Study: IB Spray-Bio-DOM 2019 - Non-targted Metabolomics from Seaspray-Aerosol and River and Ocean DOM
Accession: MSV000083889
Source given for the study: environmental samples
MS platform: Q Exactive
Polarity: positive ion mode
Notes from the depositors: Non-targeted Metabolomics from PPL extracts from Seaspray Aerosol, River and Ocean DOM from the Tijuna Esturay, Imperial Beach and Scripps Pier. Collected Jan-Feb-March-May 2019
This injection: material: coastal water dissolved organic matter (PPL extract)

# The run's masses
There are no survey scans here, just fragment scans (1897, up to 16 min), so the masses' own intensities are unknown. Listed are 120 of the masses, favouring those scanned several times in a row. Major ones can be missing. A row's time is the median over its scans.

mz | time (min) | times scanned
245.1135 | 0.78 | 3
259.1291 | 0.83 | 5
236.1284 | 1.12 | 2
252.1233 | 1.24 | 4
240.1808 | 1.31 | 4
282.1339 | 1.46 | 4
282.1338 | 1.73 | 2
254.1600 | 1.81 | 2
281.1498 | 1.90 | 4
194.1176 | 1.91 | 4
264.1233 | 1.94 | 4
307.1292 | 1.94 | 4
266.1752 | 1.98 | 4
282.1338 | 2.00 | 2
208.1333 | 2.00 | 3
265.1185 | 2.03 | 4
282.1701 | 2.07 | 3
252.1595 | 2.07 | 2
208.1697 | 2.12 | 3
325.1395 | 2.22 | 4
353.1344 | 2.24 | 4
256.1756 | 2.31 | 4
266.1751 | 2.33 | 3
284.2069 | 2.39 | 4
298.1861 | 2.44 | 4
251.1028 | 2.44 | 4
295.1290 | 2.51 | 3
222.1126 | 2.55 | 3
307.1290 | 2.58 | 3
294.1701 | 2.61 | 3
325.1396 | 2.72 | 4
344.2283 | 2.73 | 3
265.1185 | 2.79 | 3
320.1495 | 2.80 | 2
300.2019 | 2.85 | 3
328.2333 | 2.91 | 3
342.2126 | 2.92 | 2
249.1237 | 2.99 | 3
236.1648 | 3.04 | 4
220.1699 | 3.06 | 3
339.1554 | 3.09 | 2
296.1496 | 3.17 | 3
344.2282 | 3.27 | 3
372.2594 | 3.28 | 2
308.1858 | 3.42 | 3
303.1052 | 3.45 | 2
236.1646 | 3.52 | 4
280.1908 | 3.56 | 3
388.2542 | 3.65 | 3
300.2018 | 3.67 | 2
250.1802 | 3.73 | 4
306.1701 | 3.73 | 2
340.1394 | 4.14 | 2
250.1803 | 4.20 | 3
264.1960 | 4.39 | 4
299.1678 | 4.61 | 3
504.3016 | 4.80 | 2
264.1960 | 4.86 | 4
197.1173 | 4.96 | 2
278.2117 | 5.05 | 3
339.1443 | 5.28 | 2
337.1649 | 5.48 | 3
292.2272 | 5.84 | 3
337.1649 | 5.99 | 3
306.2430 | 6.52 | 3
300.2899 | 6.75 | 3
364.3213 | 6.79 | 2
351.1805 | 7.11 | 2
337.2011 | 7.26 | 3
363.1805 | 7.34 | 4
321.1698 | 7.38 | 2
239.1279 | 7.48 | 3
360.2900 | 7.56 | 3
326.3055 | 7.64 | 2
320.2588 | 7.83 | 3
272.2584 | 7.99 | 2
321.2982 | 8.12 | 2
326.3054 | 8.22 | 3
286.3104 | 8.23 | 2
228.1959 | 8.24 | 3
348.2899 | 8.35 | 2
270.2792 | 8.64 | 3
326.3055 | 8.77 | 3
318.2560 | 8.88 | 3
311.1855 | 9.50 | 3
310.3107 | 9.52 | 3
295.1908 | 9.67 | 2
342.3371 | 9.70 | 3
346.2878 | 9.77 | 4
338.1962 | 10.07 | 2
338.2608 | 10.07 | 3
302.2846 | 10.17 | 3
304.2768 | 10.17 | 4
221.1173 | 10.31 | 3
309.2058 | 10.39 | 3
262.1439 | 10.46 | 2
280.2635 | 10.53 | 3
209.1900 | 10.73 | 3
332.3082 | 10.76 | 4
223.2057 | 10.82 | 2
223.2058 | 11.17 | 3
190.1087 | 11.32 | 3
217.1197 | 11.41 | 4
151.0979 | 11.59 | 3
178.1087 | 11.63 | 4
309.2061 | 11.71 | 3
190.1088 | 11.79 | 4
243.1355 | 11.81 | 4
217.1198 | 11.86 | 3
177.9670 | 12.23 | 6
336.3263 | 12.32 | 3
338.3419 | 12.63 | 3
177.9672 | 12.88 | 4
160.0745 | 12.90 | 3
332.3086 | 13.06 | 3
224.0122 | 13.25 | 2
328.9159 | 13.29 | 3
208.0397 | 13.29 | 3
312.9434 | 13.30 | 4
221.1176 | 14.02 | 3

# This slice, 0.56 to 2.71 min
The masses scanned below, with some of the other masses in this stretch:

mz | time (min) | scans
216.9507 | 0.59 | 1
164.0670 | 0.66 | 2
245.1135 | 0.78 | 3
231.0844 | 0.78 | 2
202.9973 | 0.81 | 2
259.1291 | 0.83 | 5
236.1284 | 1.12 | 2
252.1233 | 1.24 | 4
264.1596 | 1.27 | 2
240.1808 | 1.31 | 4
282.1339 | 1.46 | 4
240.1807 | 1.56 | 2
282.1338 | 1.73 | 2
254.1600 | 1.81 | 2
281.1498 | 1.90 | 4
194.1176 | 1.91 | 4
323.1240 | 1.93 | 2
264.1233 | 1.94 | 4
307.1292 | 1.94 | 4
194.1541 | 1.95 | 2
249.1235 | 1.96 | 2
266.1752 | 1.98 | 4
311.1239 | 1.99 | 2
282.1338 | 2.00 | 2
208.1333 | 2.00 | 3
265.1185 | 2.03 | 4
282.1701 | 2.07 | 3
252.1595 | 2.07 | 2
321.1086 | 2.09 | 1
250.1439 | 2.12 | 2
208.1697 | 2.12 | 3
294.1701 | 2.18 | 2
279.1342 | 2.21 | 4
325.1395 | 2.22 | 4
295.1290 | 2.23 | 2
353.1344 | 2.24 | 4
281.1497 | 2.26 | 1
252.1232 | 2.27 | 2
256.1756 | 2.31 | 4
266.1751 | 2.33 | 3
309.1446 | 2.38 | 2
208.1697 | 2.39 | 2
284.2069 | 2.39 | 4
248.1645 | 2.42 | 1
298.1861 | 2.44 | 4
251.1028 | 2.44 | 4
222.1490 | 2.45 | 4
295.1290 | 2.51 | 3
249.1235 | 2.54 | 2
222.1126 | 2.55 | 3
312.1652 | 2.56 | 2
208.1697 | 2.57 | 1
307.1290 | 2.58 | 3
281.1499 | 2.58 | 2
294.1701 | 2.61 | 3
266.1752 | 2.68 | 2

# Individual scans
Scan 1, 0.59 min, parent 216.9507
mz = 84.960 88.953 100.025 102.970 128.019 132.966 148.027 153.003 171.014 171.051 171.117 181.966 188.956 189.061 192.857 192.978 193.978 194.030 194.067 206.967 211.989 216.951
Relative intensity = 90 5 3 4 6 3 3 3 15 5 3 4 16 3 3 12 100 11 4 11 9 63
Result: Reads as inorganic or metal-containing ion. Confidence 0.80.

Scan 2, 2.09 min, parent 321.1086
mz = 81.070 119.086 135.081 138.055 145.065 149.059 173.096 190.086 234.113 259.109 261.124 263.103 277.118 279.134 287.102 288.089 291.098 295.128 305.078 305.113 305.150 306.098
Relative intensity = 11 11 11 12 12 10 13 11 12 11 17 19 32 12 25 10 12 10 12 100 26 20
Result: Tentative composition C15H17N2O6+. Another ion of the same compound would help confirm this.

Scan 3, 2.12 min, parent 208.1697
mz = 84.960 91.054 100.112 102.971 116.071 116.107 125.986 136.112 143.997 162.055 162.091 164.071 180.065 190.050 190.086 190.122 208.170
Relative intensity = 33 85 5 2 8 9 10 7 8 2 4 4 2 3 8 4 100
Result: Tentative composition C13H22NO+. Confidence 0.83.
Peak assignments:
208.170: C13H22NO+ precursor
136.112: C9H14N+ loss of C4H8O
116.107: C6H14NO+ loss of C7H8
100.112: C6H14N+ loss of C7H8O
91.054: C7H7+ loss of C6H15NO

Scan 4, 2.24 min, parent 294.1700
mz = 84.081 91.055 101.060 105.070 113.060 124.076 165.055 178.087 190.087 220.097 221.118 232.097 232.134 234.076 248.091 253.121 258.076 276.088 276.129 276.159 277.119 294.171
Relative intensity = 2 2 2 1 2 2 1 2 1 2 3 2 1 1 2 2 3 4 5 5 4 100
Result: The ion is C16H24NO4+. Confidence 0.94.
Peak assignments:
294.171: C16H24NO4+ precursor
276.159: C16H22NO3+ loss of H2O
232.134: C14H18NO2+ loss of C2H6O2
232.097: C13H14NO3+
221.118: C13H17O3+ loss of C3H7NO
220.097: C12H14NO3+ loss of C4H10O
178.087: C10H12NO2+ loss of C6H12O2
165.055: C9H9O3+ loss of C7H15NO
124.076: C7H10NO+ loss of C9H14O3
113.060: C6H9O2+ loss of C10H15NO2
105.070: C8H9+ loss of C8H15NO4
101.060: C5H9O2+ loss of C11H15NO2
91.055: C7H7+
84.081: C5H10N+

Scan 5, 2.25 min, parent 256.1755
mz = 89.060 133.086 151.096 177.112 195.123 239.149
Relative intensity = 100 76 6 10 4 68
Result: Best structure, with high confidence: pentaethylene glycol, OCCOCCOCCOCCOCCO (C10H22O6, [M+NH4]+). Confidence 0.91.
Peak assignments:
239.149: C10H23O6+ loss of NH3
195.123: C8H19O5+ (*OCCOCCOCCOCCO)
177.112: C8H17O4+ (*CCOCCOCCOCCO)
151.096: C6H15O4+ (*OCCOCCOCCO)
133.086: C6H13O3+ (*CCOCCOCCO)
89.060: C4H9O2+ (*CCOCCO)
Possible structures for C10H22O6 [M+NH4]+ (probability):
pentaethylene glycol, OCCOCCOCCOCCOCCO, p=0.91
not listed, p=0.09

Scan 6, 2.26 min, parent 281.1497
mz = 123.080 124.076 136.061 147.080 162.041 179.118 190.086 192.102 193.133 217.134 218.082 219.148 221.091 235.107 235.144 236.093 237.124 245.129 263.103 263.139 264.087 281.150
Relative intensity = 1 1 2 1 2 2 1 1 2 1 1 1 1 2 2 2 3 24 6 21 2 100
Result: The ion is C14H21N2O4+. Confidence 0.99.
Peak assignments:
281.150: C14H21N2O4+ precursor
263.139: C14H19N2O3+ loss of H2O
245.129: C14H17N2O2+ loss of 2 H2O
237.124: C12H17N2O3+ loss of C2H4O
236.093: C12H14NO4+ loss of C2H7N
235.144: C13H19N2O2+ loss of CH2O2
235.107: C12H15N2O3+ loss of C2H6O
219.148: C13H19N2O+ loss of CH2O3
218.082: C12H12NO3+
217.134: C13H17N2O+ loss of CH2O2 + H2O
193.133: C11H17N2O+ loss of C3H4O3
192.102: C11H14NO2+ loss of C3H7NO2
190.086: C11H12NO2+ loss of C3H9NO2
179.118: C10H15N2O+ loss of C4H6O3
147.080: C10H11O+ loss of C4H10N2O3
136.061: C4H10NO4+ loss of C10H11N
124.076: C7H10NO+ loss of C7H11NO3
123.080: C8H11O+ loss of C6H10N2O3
Possible structures for C14H20N2O4 [M+H]+ (probability):
NCCCC(NC(Cc1ccccc1)C(=O)O)C(=O)O, p=0.15
2,5-bis(propylamino)terephthalic acid, CCCNc1cc(C(=O)O)c(NCCC)cc1C(=O)O, p=0.09
not listed, p=0.76

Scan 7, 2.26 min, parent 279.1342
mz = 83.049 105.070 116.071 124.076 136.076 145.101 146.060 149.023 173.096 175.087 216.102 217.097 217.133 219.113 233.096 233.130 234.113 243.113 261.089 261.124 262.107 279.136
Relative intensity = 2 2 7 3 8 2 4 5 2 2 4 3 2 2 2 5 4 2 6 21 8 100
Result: The ion is C14H19N2O4+. Confidence 0.98.
Peak assignments:
279.136: C14H19N2O4+ precursor
262.107: C14H16NO4+ loss of NH3
261.124: C14H17N2O3+ loss of H2O
243.113: C14H15N2O2+ loss of 2 H2O
234.113: C13H16NO3+ loss of CH3NO
219.113: C12H15N2O2+ loss of C2H4O2
217.133: C13H17N2O+ loss of CH2O3
217.097: C12H13N2O2+ loss of C2H6O2
216.102: C13H14NO2+ loss of CH5NO2
175.087: C10H11N2O+ loss of C4H8O3
173.096: C12H13O+ loss of C2H6N2O3
149.023: C8H5O3+ loss of C6H14N2O
146.060: C9H8NO+ loss of C5H11NO3
145.101: C11H13+ loss of C3H6N2O4
136.076: C8H10NO+ loss of C6H9NO3
124.076: C7H10NO+ loss of C7H9NO3
116.071: C5H10NO2+ loss of C9H9NO2
105.070: C8H9+ loss of C6H10N2O4
83.049: C5H7O+ loss of C9H12N2O3

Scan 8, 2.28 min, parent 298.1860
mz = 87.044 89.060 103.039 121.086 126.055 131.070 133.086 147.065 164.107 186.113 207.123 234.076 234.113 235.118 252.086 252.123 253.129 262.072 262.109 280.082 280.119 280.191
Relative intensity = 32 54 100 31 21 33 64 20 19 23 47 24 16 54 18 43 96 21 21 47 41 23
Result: The ion is C12H28NO7+. Confidence 0.96.
Peak assignments:
253.129: C10H21O7+ loss of C2H7N
235.118: C10H19O6+
207.123: C9H19O5+ loss of C3H9NO2
186.113: C9H16NO3+
164.107: C10H14NO+
147.065: C6H11O4+
133.086: C6H13O3+ loss of C6H15NO4
131.070: C6H11O3+
121.086: C5H13O3+ loss of C7H15NO4
103.039: C4H7O3+
89.060: C4H9O2+
87.044: C4H7O2+

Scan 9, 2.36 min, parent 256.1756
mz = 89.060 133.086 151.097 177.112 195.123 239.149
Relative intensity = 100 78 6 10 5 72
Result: Best structure, with high confidence: pentaethylene glycol, OCCOCCOCCOCCOCCO (C10H22O6, [M+NH4]+). Confidence 0.91.
Peak assignments:
239.149: C10H23O6+ loss of NH3
195.123: C8H19O5+ (*OCCOCCOCCOCCO)
177.112: C8H17O4+ (*CCOCCOCCOCCO)
151.097: C6H15O4+ (*OCCOCCOCCO)
133.086: C6H13O3+ (*CCOCCOCCO)
89.060: C4H9O2+ (*CCOCCO)
Possible structures for C10H22O6 [M+NH4]+ (probability):
pentaethylene glycol, OCCOCCOCCOCCOCCO, p=0.91
not listed, p=0.09

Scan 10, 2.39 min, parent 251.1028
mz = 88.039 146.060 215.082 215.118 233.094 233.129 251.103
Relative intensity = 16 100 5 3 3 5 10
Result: C12H15N2O4+; most likely C12H14N2O4 as [M+H]+. No structure assigned. Confidence 0.80.
Peak assignments:
251.103: C12H15N2O4+ precursor
215.082: C12H11N2O2+ loss of 2 H2O
146.060: C9H8NO+ loss of C3H7NO3
88.039: C3H6NO2+ loss of C9H9NO2
Possible structures for C12H14N2O4 [M+H]+ (probability):
COC(=O)C(N)CC1(O)C(=O)Nc2ccccc21 (in silico), p=0.10
not listed, p=0.90

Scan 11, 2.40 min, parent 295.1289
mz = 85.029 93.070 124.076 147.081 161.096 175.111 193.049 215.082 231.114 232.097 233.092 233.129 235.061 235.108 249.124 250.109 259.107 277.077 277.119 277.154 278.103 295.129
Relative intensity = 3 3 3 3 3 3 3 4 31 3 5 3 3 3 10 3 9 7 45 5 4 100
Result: The ion is C14H19N2O5+. Confidence 1.00.
Peak assignments:
295.129: C14H19N2O5+ precursor
278.103: C14H16NO5+ loss of NH3
277.119: C14H17N2O4+ loss of H2O
259.107: C14H15N2O3+ loss of 2 H2O
249.124: C13H17N2O3+ loss of CH2O2
235.108: C12H15N2O3+ loss of C2H4O2
233.129: C13H17N2O2+ loss of CH2O3
233.092: C12H13N2O3+ loss of C2H6O2
232.097: C13H14NO3+ loss of CH5NO2
231.114: C13H15N2O2+ loss of CH2O2 + H2O
215.082: C12H11N2O2+
193.049: C10H9O4+ loss of C4H10N2O
175.111: C12H15O+ loss of C2H4N2O4
161.096: C11H13O+ loss of C3H6N2O4
147.081: C10H11O+ loss of C4H8N2O4
124.076: C7H10NO+ loss of C7H9NO4
93.070: C7H9+
85.029: C4H5O2+

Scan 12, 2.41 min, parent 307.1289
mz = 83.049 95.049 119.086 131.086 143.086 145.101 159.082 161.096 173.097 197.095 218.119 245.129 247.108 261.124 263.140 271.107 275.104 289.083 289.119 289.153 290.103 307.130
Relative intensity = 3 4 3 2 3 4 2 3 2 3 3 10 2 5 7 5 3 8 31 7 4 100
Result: The ion is C15H19N2O5+. Confidence 1.00.
Peak assignments:
307.130: C15H19N2O5+ precursor
290.103: C15H16NO5+ loss of NH3
289.119: C15H17N2O4+ loss of H2O
275.104: C14H15N2O4+ loss of CH4O
271.107: C15H15N2O3+ loss of 2 H2O
263.140: C14H19N2O3+ loss of CO2
261.124: C14H17N2O3+ loss of CH2O2
247.108: C13H15N2O3+ loss of C2H4O2
245.129: C14H17N2O2+ loss of CH2O3
197.095: C14H13O+ loss of CH6N2O4
161.096: C11H13O+ loss of C4H6N2O4
145.101: C11H13+ loss of C4H6N2O5
143.086: C11H11+ loss of C4H8N2O5
131.086: C10H11+ loss of C5H8N2O5
119.086: C9H11+ loss of C6H8N2O5
95.049: C6H7O+
83.049: C5H7O+

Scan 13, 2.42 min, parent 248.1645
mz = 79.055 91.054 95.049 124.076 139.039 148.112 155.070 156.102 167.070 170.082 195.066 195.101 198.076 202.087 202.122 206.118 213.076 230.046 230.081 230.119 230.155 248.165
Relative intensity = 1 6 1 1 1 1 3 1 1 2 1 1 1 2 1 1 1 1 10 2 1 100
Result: Tentative composition C15H22NO2+.

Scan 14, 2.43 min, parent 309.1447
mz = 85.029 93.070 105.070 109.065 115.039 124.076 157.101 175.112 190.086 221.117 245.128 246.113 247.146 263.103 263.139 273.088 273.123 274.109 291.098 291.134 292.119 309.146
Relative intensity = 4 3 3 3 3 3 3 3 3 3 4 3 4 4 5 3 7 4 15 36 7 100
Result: The ion is C15H21N2O5+. Confidence 0.99.
Peak assignments:
309.146: C15H21N2O5+ precursor
291.134: C15H19N2O4+ loss of H2O
274.109: C15H16NO4+ loss of H2O + NH3
273.123: C15H17N2O3+ loss of 2 H2O
263.139: C14H19N2O3+ loss of CH2O2
263.103: C13H15N2O4+ loss of C2H6O
246.113: C14H16NO3+ loss of CH5NO2
245.128: C14H17N2O2+ loss of CH2O2 + H2O
221.117: C13H17O3+ loss of C2H4N2O2
190.086: C11H12NO2+ loss of C4H9NO3
175.112: C12H15O+ loss of C3H6N2O4
157.101: C12H13+ loss of C3H8N2O5
124.076: C7H10NO+ loss of C8H11NO4
115.039: C5H7O3+ loss of C10H14N2O2
109.065: C7H9O+
105.070: C8H9+
93.070: C7H9+
85.029: C4H5O2+

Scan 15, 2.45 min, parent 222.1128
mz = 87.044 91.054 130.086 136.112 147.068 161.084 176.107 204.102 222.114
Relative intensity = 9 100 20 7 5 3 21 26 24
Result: The ion is C12H16NO3+. Confidence 1.00.
Peak assignments:
222.114: C12H16NO3+ precursor
204.102: C12H14NO2+ loss of H2O
176.107: C11H14NO+ loss of CH2O2
136.112: C9H14N+ loss of C3H2O3
130.086: C6H12NO2+ loss of C6H4O
91.054: C7H7+ loss of C5H9NO3
87.044: C4H7O2+ loss of C8H9NO

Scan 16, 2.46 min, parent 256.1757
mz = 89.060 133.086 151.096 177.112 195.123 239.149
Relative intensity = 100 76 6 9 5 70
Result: Best structure, with high confidence: pentaethylene glycol, OCCOCCOCCOCCOCCO (C10H22O6, [M+NH4]+). Confidence 0.91.
Peak assignments:
239.149: C10H23O6+ loss of NH3
195.123: C8H19O5+ (*OCCOCCOCCOCCO)
177.112: C8H17O4+ (*CCOCCOCCOCCO)
151.096: C6H15O4+ (*OCCOCCOCCO)
133.086: C6H13O3+ (*CCOCCOCCO)
89.060: C4H9O2+ (*CCOCCO)
Possible structures for C10H22O6 [M+NH4]+ (probability):
pentaethylene glycol, OCCOCCOCCOCCOCCO, p=0.91
not listed, p=0.09

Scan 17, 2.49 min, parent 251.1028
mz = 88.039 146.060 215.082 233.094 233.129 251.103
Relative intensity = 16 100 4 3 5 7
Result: C12H15N2O4+; most likely C12H14N2O4 as [M+H]+. No structure assigned. Confidence 0.80.
Peak assignments:
251.103: C12H15N2O4+ precursor
215.082: C12H11N2O2+ loss of 2 H2O
146.060: C9H8NO+ loss of C3H7NO3
88.039: C3H6NO2+ loss of C9H9NO2
Possible structures for C12H14N2O4 [M+H]+ (probability):
COC(=O)C(N)CC1(O)C(=O)Nc2ccccc21 (in silico), p=0.10
not listed, p=0.90

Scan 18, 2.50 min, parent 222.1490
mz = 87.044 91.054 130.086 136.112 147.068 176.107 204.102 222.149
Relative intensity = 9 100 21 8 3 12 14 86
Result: The ion is C13H20NO2+. Confidence 1.00.
Peak assignments:
222.149: C13H20NO2+ precursor
176.107: C11H14NO+ loss of C2H6O
136.112: C9H14N+ loss of C4H6O2
130.086: C6H12NO2+ loss of C7H8
91.054: C7H7+ loss of C6H13NO2
87.044: C4H7O2+ loss of C9H13N

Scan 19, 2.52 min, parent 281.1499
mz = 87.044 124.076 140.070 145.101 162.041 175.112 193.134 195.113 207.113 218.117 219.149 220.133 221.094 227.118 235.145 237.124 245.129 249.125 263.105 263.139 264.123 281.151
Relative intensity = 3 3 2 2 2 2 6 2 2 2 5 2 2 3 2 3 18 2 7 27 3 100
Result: The ion is C14H21N2O4+. Confidence 0.97.
Peak assignments:
281.151: C14H21N2O4+ precursor
264.123: C14H18NO4+ loss of NH3
263.139: C14H19N2O3+ loss of H2O
245.129: C14H17N2O2+ loss of 2 H2O
237.124: C12H17N2O3+ loss of C2H4O
235.145: C13H19N2O2+ loss of CH2O2
227.118: C14H15N2O+ loss of 3 H2O
220.133: C13H18NO2+ loss of CH3NO2
219.149: C13H19N2O+ loss of CH2O3
218.117: C13H16NO2+ loss of CH5NO2
207.113: C11H15N2O2+ loss of C3H6O2
195.113: C10H15N2O2+ loss of C4H6O2
193.134: C11H17N2O+ loss of C3H4O3
175.112: C12H15O+ loss of C2H6N2O3
145.101: C11H13+ loss of C3H8N2O4
140.070: C7H10NO2+ loss of C7H11NO2
124.076: C7H10NO+ loss of C7H11NO3
87.044: C4H7O2+ loss of C10H14N2O2

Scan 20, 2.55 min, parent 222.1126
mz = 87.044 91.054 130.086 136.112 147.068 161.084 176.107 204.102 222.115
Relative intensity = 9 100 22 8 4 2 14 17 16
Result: The ion is C12H16NO3+. Confidence 1.00.
Peak assignments:
222.115: C12H16NO3+ precursor
204.102: C12H14NO2+ loss of H2O
176.107: C11H14NO+ loss of CH2O2
136.112: C9H14N+ loss of C3H2O3
130.086: C6H12NO2+ loss of C6H4O
91.054: C7H7+ loss of C5H9NO3
87.044: C4H7O2+ loss of C8H9NO

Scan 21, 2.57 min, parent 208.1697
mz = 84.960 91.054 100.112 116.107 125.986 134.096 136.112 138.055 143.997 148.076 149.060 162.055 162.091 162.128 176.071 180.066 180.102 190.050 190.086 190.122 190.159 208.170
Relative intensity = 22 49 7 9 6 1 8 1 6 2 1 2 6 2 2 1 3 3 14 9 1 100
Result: Tentative composition C13H22NO+. Confidence 0.83. Class: Benzene and substituted derivatives.
Peak assignments:
208.170: C13H22NO+ precursor
162.128: C11H16N+ loss of C2H6O
136.112: C9H14N+ loss of C4H8O
116.107: C6H14NO+ loss of C7H8
100.112: C6H14N+ loss of C7H8O
91.054: C7H7+ loss of C6H15NO

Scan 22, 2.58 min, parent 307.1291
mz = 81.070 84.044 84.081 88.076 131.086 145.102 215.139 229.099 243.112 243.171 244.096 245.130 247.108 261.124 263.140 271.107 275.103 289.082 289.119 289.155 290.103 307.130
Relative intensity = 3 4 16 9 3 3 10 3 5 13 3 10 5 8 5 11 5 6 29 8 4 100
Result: The ion is C15H19N2O5+. Confidence 1.00.
Peak assignments:
307.130: C15H19N2O5+ precursor
290.103: C15H16NO5+ loss of NH3
289.119: C15H17N2O4+ loss of H2O
275.103: C14H15N2O4+ loss of CH4O
271.107: C15H15N2O3+ loss of 2 H2O
263.140: C14H19N2O3+ loss of CO2
261.124: C14H17N2O3+ loss of CH2O2
247.108: C13H15N2O3+ loss of C2H4O2
244.096: C14H14NO3+ loss of CH5NO2
243.112: C14H15N2O2+ loss of CH2O2 + H2O
145.102: C11H13+ loss of C4H6N2O5
131.086: C10H11+ loss of C5H8N2O5
88.076: C4H10NO+
84.081: C5H10N+
84.044: C4H6NO+
81.070: C6H9+

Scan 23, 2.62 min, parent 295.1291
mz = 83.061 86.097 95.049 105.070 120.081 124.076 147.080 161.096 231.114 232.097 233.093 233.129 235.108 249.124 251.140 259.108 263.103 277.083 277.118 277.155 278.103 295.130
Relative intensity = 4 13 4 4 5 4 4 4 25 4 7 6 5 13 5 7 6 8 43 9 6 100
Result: The ion is C14H19N2O5+. Confidence 1.00.
Peak assignments:
295.130: C14H19N2O5+ precursor
278.103: C14H16NO5+ loss of NH3
277.118: C14H17N2O4+ loss of H2O
263.103: C13H15N2O4+ loss of CH4O
259.108: C14H15N2O3+ loss of 2 H2O
251.140: C13H19N2O3+ loss of CO2
249.124: C13H17N2O3+ loss of CH2O2
235.108: C12H15N2O3+ loss of C2H4O2
233.129: C13H17N2O2+ loss of CH2O3
233.093: C12H13N2O3+ loss of C2H6O2
232.097: C13H14NO3+ loss of CH5NO2
161.096: C11H13O+ loss of C3H6N2O4
147.080: C10H11O+ loss of C4H8N2O4
124.076: C7H10NO+ loss of C7H9NO4
120.081: C8H10N+ loss of C6H9NO5
105.070: C8H9+ loss of C6H10N2O5
95.049: C6H7O+
86.097: C5H12N+
83.061: C4H7N2+

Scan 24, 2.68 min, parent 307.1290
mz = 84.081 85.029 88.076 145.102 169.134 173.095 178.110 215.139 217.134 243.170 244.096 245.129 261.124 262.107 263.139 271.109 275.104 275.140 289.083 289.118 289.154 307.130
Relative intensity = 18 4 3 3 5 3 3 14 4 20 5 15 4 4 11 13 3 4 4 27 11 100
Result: The ion is C15H19N2O5+. Confidence 1.00.
Peak assignments:
307.130: C15H19N2O5+ precursor
289.118: C15H17N2O4+ loss of H2O
271.109: C15H15N2O3+ loss of 2 H2O
263.139: C14H19N2O3+ loss of CO2
262.107: C14H16NO4+ loss of CH3NO
261.124: C14H17N2O3+ loss of CH2O2
245.129: C14H17N2O2+ loss of CH2O3
244.096: C14H14NO3+ loss of CH5NO2
217.134: C13H17N2O+ loss of C2H2O4
178.110: C10H14N2O+•
173.095: C12H13O+ loss of C3H6N2O4
145.102: C11H13+ loss of C4H6N2O5
88.076: C4H10NO+
85.029: C4H5O2+
84.081: C5H10N+

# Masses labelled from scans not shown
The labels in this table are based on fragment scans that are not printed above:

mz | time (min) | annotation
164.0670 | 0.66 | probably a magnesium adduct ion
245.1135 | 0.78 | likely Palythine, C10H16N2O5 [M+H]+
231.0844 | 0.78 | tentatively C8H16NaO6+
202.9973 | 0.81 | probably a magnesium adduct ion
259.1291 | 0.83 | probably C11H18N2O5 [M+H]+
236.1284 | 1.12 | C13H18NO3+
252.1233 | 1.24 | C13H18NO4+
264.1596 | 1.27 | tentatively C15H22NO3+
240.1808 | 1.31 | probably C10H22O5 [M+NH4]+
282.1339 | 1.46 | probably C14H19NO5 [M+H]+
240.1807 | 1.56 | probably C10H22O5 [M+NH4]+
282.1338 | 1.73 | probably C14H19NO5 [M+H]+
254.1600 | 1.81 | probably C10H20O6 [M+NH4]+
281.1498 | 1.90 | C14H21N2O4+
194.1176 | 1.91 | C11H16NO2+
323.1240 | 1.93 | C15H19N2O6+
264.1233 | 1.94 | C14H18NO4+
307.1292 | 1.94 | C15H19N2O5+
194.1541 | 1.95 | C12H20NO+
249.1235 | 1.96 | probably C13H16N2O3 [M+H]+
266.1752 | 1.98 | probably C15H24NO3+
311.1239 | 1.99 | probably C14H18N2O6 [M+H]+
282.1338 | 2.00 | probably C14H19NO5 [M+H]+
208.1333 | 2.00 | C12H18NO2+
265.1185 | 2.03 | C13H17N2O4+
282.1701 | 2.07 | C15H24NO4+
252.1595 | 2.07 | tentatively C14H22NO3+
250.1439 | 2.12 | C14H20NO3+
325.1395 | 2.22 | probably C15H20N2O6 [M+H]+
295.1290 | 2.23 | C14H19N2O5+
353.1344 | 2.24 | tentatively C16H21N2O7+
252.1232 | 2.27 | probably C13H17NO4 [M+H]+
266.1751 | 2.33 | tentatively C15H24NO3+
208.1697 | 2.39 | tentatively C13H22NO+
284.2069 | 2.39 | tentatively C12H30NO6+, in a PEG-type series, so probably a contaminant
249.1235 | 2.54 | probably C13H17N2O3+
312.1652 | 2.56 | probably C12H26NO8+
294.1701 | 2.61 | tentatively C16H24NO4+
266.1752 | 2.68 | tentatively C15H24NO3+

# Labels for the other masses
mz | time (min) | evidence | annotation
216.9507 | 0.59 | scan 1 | probably an inorganic or metal-containing ion
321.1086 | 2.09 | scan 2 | tentatively C15H17N2O6+
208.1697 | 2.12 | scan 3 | tentatively C13H22NO+
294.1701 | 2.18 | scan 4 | C16H24NO4+
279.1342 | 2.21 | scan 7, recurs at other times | C14H19N2O4+ (perhaps background, or a peak's tail)
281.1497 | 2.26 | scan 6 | C14H21N2O4+
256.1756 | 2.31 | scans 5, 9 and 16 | pentaethylene glycol, C10H22O6 [M+NH4]+, usually a lab contaminant
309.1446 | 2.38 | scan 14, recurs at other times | C15H21N2O5+ (perhaps background, or a peak's tail)
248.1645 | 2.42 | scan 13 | tentatively C15H22NO2+
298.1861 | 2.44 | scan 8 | C12H28NO7+, in a PEG-type series, so probably a contaminant
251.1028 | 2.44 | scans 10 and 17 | probably C12H14N2O4 [M+H]+
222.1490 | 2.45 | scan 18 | C13H20NO2+
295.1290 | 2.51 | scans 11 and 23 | C14H19N2O5+
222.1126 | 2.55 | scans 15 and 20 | C12H16NO3+
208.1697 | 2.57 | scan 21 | tentatively C13H22NO+
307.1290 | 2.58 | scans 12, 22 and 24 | C15H19N2O5+
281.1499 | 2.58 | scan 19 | C14H21N2O4+